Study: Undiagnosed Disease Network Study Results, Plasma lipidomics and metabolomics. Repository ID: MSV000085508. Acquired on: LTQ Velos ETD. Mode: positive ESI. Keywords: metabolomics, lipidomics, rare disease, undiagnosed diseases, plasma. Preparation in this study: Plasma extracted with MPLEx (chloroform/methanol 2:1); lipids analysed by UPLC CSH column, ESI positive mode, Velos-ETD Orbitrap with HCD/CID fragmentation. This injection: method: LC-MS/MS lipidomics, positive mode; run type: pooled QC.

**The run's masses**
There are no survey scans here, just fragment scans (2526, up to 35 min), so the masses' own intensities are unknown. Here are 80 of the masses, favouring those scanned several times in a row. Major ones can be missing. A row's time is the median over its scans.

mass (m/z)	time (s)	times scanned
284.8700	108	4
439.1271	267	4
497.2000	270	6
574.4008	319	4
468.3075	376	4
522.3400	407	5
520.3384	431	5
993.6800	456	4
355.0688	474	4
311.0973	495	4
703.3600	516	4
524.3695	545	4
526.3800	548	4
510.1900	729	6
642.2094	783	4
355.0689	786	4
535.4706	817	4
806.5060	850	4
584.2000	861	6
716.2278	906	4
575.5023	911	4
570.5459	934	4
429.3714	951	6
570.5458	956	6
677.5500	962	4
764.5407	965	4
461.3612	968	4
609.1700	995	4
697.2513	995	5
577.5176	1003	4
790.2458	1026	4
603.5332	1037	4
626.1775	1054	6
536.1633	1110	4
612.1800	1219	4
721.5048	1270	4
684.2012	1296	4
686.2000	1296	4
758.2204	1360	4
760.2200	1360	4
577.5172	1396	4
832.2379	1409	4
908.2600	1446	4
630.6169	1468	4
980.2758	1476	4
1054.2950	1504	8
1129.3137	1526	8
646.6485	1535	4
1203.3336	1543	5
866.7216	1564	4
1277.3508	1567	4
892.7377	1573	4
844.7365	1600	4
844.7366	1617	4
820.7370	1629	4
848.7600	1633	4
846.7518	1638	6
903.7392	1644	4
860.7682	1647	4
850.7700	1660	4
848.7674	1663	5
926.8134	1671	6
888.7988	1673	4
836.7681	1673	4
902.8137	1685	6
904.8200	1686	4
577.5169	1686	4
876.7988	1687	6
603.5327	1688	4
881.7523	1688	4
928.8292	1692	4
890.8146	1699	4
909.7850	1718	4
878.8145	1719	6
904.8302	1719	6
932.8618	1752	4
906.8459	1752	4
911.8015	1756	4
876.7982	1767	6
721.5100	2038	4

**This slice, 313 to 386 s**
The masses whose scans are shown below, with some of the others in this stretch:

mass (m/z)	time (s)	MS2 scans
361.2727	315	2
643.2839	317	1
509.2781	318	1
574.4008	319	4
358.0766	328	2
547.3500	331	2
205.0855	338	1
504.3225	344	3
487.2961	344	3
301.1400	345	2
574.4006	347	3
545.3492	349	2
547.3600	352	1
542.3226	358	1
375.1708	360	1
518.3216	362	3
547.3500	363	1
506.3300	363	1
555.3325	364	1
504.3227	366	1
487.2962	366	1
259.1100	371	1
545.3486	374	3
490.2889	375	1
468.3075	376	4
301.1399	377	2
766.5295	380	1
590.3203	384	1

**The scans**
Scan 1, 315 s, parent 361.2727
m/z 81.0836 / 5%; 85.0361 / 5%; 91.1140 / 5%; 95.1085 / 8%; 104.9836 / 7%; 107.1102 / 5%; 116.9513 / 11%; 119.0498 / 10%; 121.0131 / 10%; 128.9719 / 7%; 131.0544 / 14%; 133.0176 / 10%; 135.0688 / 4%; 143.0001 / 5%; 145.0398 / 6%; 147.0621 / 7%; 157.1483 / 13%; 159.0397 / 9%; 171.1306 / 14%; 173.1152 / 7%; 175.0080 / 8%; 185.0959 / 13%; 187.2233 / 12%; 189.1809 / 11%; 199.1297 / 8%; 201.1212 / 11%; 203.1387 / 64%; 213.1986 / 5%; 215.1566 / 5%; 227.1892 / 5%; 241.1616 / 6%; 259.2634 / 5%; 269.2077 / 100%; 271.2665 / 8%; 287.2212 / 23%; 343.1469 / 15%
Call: Ion formula probably C23H37O3+. Much of the strong signal is not assigned to this ion.

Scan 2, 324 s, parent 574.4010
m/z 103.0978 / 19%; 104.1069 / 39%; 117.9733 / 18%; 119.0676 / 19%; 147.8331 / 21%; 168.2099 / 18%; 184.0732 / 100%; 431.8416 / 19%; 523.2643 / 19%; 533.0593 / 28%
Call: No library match. Formula: undetermined. Low-mass fragments fit 104.1069 C5H14NO+, 103.0978 C3H11N4+. Possible markers: 104.1069 (choline).

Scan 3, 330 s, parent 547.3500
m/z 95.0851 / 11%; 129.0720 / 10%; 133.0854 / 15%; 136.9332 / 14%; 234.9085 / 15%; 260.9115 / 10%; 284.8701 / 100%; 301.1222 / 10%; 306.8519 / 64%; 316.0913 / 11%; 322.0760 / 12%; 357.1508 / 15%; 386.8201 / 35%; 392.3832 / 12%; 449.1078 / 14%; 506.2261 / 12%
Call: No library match. Formula: undetermined. Low-mass fragments fit 133.0854 C6H13O3+, 95.0851 C7H11+.

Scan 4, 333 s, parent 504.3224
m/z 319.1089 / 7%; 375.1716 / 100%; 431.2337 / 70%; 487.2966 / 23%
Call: Ion formula probably C29H47NO4P+. Confidence 0.59.
Peak assignments:
- m/z 487.2966 C29H44O4P+ loss of NH3
- m/z 431.2337 C25H36O4P+ loss of C4H11N
- m/z 375.1716 C21H28O4P+
- m/z 319.1089 C17H20O4P+
Possible structures for C29H43O4P [M+NH4]+ (probability):
- CC(C)(C)c1cc2c(c(C(C)(C)C)c1)OP(=O)(O)Oc1c(cc(C(C)(C)C)cc1C(C)(C)C)C2 (47%)
- other (53%)

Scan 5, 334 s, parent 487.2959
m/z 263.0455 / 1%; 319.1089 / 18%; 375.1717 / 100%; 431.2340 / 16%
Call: [M+H]+ of C29H43O4P; best candidate, uncertain: CC(C)(C)c1cc2c(c(C(C)(C)C)c1)OP(=O)(O)Oc1c(cc(C(C)(C)C)cc1C(C)(C)C)C2. Confidence 0.54.
Peak assignments:
- m/z 431.2340 C25H36O4P+ loss of C4H8
- m/z 375.1717 C21H28O4P+
- m/z 319.1089 C17H20O4P+
Possible structures for C29H43O4P [M+H]+ (probability):
- CC(C)(C)c1cc2c(c(C(C)(C)C)c1)OP(=O)(O)Oc1c(cc(C(C)(C)C)cc1C(C)(C)C)C2 (54%)
- CC(C)(C)c1ccc2c(C(C)(C)C)c1Cc1c(C(C)(C)C)ccc(c1C(C)(C)C)OP(=O)(O)O2 (4%)
- COP1(=O)Oc2c(cc(C(C)(C)C)cc2C(C)(C)C)-c2cc(C(C)(C)C)cc(C(C)(C)C)c2O1 (4%)
- CC(C)(C)c1cc2c(c(C(C)(C)C)c1)Cc1c(cc(C(C)(C)C)cc1C(C)(C)C)OP(=O)(O)O2 (4%)
- other (34%)

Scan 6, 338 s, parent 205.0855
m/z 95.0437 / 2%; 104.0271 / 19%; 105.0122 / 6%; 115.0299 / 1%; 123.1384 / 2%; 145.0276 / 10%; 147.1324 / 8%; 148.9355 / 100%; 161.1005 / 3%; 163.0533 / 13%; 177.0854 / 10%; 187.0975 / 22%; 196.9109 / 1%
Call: Ion formula probably C12H13O3+. This scan alone may not settle the call. Much of the strong signal is not assigned to this ion.

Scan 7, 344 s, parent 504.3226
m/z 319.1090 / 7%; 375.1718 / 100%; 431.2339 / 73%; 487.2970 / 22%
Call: Appears at about the same time as scan 5, and together they fit one molecule, C29H43O4P, as [M+H]+ there and [M+NH4]+ here. That would make the ion C29H47NO4P+.
Peak assignments:
- m/z 487.2970 C29H44O4P+ loss of NH3
- m/z 431.2339 C25H36O4P+ loss of C4H11N
- m/z 375.1718 C21H28O4P+
- m/z 319.1090 C17H20O4P+
Possible structures for C29H43O4P [M+NH4]+ (probability):
- CC(C)(C)c1cc2c(c(C(C)(C)C)c1)OP(=O)(O)Oc1c(cc(C(C)(C)C)cc1C(C)(C)C)C2 (47%)
- other (53%)

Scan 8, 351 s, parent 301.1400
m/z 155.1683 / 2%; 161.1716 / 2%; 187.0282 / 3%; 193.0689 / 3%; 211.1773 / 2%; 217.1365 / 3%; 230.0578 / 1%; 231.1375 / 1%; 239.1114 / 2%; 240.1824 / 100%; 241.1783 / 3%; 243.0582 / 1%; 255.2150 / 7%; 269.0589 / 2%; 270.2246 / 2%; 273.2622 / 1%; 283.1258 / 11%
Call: Composition C16H22NaO4+; not identified further. Another ion of the same compound would help confirm this.

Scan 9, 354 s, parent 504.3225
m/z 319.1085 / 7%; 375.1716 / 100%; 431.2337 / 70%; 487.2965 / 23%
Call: This mass peaks at the same time as that of scan 5, and together they fit one molecule, C29H43O4P, as [M+H]+ there and [M+NH4]+ here. So this ion is probably C29H47NO4P+.
Peak assignments:
- m/z 487.2965 C29H44O4P+ loss of NH3
- m/z 431.2337 C25H36O4P+ loss of C4H11N
- m/z 375.1716 C21H28O4P+
- m/z 319.1085 C17H20O4P+
Possible structures for C29H43O4P [M+NH4]+ (probability):
- CC(C)(C)c1cc2c(c(C(C)(C)C)c1)OP(=O)(O)Oc1c(cc(C(C)(C)C)cc1C(C)(C)C)C2 (47%)
- other (53%)

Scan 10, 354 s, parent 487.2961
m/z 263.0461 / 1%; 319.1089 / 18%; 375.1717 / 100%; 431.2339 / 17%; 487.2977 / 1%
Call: [M+H]+ of C29H43O4P; best candidate, uncertain: CC(C)(C)c1cc2c(c(C(C)(C)C)c1)OP(=O)(O)Oc1c(cc(C(C)(C)C)cc1C(C)(C)C)C2. Confidence 0.54.
Peak assignments:
- m/z 487.2977 C29H44O4P+ precursor
- m/z 431.2339 C25H36O4P+ loss of C4H8
- m/z 375.1717 C21H28O4P+
- m/z 319.1089 C17H20O4P+
Possible structures for C29H43O4P [M+H]+ (probability):
- CC(C)(C)c1cc2c(c(C(C)(C)C)c1)OP(=O)(O)Oc1c(cc(C(C)(C)C)cc1C(C)(C)C)C2 (54%)
- CC(C)(C)c1ccc2c(C(C)(C)C)c1Cc1c(C(C)(C)C)ccc(c1C(C)(C)C)OP(=O)(O)O2 (4%)
- COP1(=O)Oc2c(cc(C(C)(C)C)cc2C(C)(C)C)-c2cc(C(C)(C)C)cc(C(C)(C)C)c2O1 (4%)
- CC(C)(C)c1cc2c(c(C(C)(C)C)c1)Cc1c(cc(C(C)(C)C)cc1C(C)(C)C)OP(=O)(O)O2 (4%)
- other (34%)

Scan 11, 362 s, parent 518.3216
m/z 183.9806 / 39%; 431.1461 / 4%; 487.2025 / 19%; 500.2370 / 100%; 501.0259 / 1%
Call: Composition C26H49NO7P+; not identified further. This scan alone may not settle the call. Much of the strong signal is not assigned to this ion.

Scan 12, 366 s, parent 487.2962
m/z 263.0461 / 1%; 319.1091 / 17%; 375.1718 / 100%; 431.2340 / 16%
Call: [M+H]+ of C29H43O4P; best candidate, uncertain: CC(C)(C)c1cc2c(c(C(C)(C)C)c1)OP(=O)(O)Oc1c(cc(C(C)(C)C)cc1C(C)(C)C)C2. Confidence 0.54.
Peak assignments:
- m/z 431.2340 C25H36O4P+ loss of C4H8
- m/z 375.1718 C21H28O4P+
- m/z 319.1091 C17H20O4P+
Possible structures for C29H43O4P [M+H]+ (probability):
- CC(C)(C)c1cc2c(c(C(C)(C)C)c1)OP(=O)(O)Oc1c(cc(C(C)(C)C)cc1C(C)(C)C)C2 (54%)
- CC(C)(C)c1ccc2c(C(C)(C)C)c1Cc1c(C(C)(C)C)ccc(c1C(C)(C)C)OP(=O)(O)O2 (4%)
- COP1(=O)Oc2c(cc(C(C)(C)C)cc2C(C)(C)C)-c2cc(C(C)(C)C)cc(C(C)(C)C)c2O1 (4%)
- CC(C)(C)c1cc2c(c(C(C)(C)C)c1)Cc1c(cc(C(C)(C)C)cc1C(C)(C)C)OP(=O)(O)O2 (4%)
- other (34%)

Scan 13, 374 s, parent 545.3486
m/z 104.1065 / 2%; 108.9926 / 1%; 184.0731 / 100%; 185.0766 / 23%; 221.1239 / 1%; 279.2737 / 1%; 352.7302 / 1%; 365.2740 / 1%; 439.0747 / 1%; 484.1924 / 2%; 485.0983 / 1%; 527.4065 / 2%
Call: Ion formula probably C31H50N2O4P+. Another ion of the same compound would help confirm this. Confidence 0.50.
Peak assignments:
- m/z 184.0731 C5H15NO4P+

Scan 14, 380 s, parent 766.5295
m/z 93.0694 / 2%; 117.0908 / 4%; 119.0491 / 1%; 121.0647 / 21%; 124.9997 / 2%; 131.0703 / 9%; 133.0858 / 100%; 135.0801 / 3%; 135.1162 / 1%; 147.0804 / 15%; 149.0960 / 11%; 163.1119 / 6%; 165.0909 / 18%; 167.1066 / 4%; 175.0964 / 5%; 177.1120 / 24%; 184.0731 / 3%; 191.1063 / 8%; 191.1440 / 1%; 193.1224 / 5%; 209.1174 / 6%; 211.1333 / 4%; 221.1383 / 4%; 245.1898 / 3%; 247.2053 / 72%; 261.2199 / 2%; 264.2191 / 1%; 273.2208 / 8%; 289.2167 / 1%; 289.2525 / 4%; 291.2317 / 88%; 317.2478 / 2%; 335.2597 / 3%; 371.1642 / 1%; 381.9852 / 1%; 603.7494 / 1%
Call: [M+NH4]+ of C39H72O13; a weak lead is CCCCCCCCCc1ccc(OCCOCCOCCOCCOCCOCCOCCOCCOCCOCCOCCOCCO)cc1 or something close to it. Confidence 0.53. Likely class: Phenol ethers.
Peak assignments:
- m/z 291.2317 C19H31O2+
- m/z 289.2525 C20H33O+
- m/z 273.2208 C19H29O+
- m/z 247.2053 C17H27O+
- m/z 209.1174 C12H17O3+
- m/z 193.1224 C12H17O2+
- m/z 191.1063 C12H15O2+
- m/z 177.1120 C8H17O4+
- m/z 175.0964 C8H15O4+
- m/z 165.0909 C10H13O2+
- m/z 163.1119 C11H15O+
- m/z 149.0960 C10H13O+
- m/z 147.0804 C10H11O+
- m/z 133.0858 C6H13O3+
- m/z 131.0703 C6H11O3+
- m/z 121.0647 C8H9O+
Possible structures for C39H72O13 [M+NH4]+ (probability):
- CCCCCCCCCc1ccc(OCCOCCOCCOCCOCCOCCOCCOCCOCCOCCOCCOCCO)cc1 (36%)
- CCC(C)CCC(CC)c1ccc(OCCOCCOCCOCCOCCOCCOCCOCCOCCOCCOCCOCCO)cc1 (4%)
- CCCCCCC(C)(C)c1ccc(OCCOCCOCCOCCOCCOCCOCCOCCOCCOCCOCCOCCO)cc1 (3%)
- other (57%)

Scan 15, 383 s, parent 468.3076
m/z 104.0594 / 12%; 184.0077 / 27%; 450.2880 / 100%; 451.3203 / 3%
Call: Composition C22H47NO7P+; not identified further. This scan alone may not settle the call. Much of the strong signal is not assigned to this ion.

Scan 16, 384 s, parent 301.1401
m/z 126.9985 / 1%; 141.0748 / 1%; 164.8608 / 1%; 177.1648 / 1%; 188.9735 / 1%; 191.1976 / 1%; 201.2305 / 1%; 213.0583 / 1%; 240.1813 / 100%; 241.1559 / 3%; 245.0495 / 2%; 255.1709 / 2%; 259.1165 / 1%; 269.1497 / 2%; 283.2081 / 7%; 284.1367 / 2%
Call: Composition C16H22NaO4+; not identified further. Another ion of the same compound would help confirm this.

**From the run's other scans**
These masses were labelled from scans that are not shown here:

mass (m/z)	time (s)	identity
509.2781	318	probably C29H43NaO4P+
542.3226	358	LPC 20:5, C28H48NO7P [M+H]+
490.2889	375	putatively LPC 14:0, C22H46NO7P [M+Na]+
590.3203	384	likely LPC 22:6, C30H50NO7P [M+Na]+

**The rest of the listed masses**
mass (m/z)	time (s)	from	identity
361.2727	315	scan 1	tentatively C23H37O3+ (the spectrum may be mixed)
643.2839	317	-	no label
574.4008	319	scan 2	no label
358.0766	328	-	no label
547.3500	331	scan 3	no label
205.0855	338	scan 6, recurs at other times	tentatively C12H13O3+ (the spectrum may be mixed) (perhaps background, or a peak's tail)
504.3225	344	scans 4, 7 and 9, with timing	probably [M+NH4]+ of the molecule that gives 487.2961 (C29H43O4P), usually a lab contaminant
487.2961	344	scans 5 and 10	tentatively CC(C)(C)c1cc2c(c(C(C)(C)C)c1)OP(=O)(O)Oc1c(cc(C(C)(C)C)cc1C(C)(C)C)C2, C29H43O4P [M+H]+, usually a lab contaminant
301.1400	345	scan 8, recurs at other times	probably C16H22NaO4+ (perhaps background, or a peak's tail)
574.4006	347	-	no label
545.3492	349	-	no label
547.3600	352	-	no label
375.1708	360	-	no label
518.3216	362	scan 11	probably C26H49NO7P+ (the spectrum may be mixed)
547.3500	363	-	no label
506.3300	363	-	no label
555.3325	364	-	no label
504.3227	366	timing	probably [M+NH4]+ of the molecule that gives 487.2962 (C29H43O4P), usually a lab contaminant
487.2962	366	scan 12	tentatively CC(C)(C)c1cc2c(c(C(C)(C)C)c1)OP(=O)(O)Oc1c(cc(C(C)(C)C)cc1C(C)(C)C)C2, C29H43O4P [M+H]+, usually a lab contaminant
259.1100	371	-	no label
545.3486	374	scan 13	tentatively C31H50N2O4P+
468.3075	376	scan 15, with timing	probably [M+H]+ of the molecule that gives 490.2889 (putatively LPC 14:0)
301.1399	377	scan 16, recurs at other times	probably C16H22NaO4+ (perhaps background, or a peak's tail)
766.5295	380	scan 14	tentatively CCCCCCCCCc1ccc(OCCOCCOCCOCCOCCOCCOCCOCCOCCOCCOCCOCCO)cc1 or an isomer, C39H72O13 [M+NH4]+, usually a lab contaminant

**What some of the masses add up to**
- At 344 s, 2 masses probably come from one molecule, tentatively CC(C)(C)c1cc2c(c(C(C)(C)C)c1)OP(=O)(O)Oc1c(cc(C(C)(C)C)cc1C(C)(C)C)C2 (C29H43O4P), usually a lab contaminant: 487.2961 [M+H]+ and 504.3225 [M+NH4]+.
- At 366 s, 2 masses probably come from one molecule, tentatively CC(C)(C)c1cc2c(c(C(C)(C)C)c1)OP(=O)(O)Oc1c(cc(C(C)(C)C)cc1C(C)(C)C)C2 (C29H43O4P), usually a lab contaminant: 487.2962 [M+H]+ and 504.3227 [M+NH4]+.
- At 375 s, 2 masses probably come from one molecule, putatively LPC 14:0 (C22H46NO7P): 490.2889 [M+Na]+ and 468.3075 [M+H]+.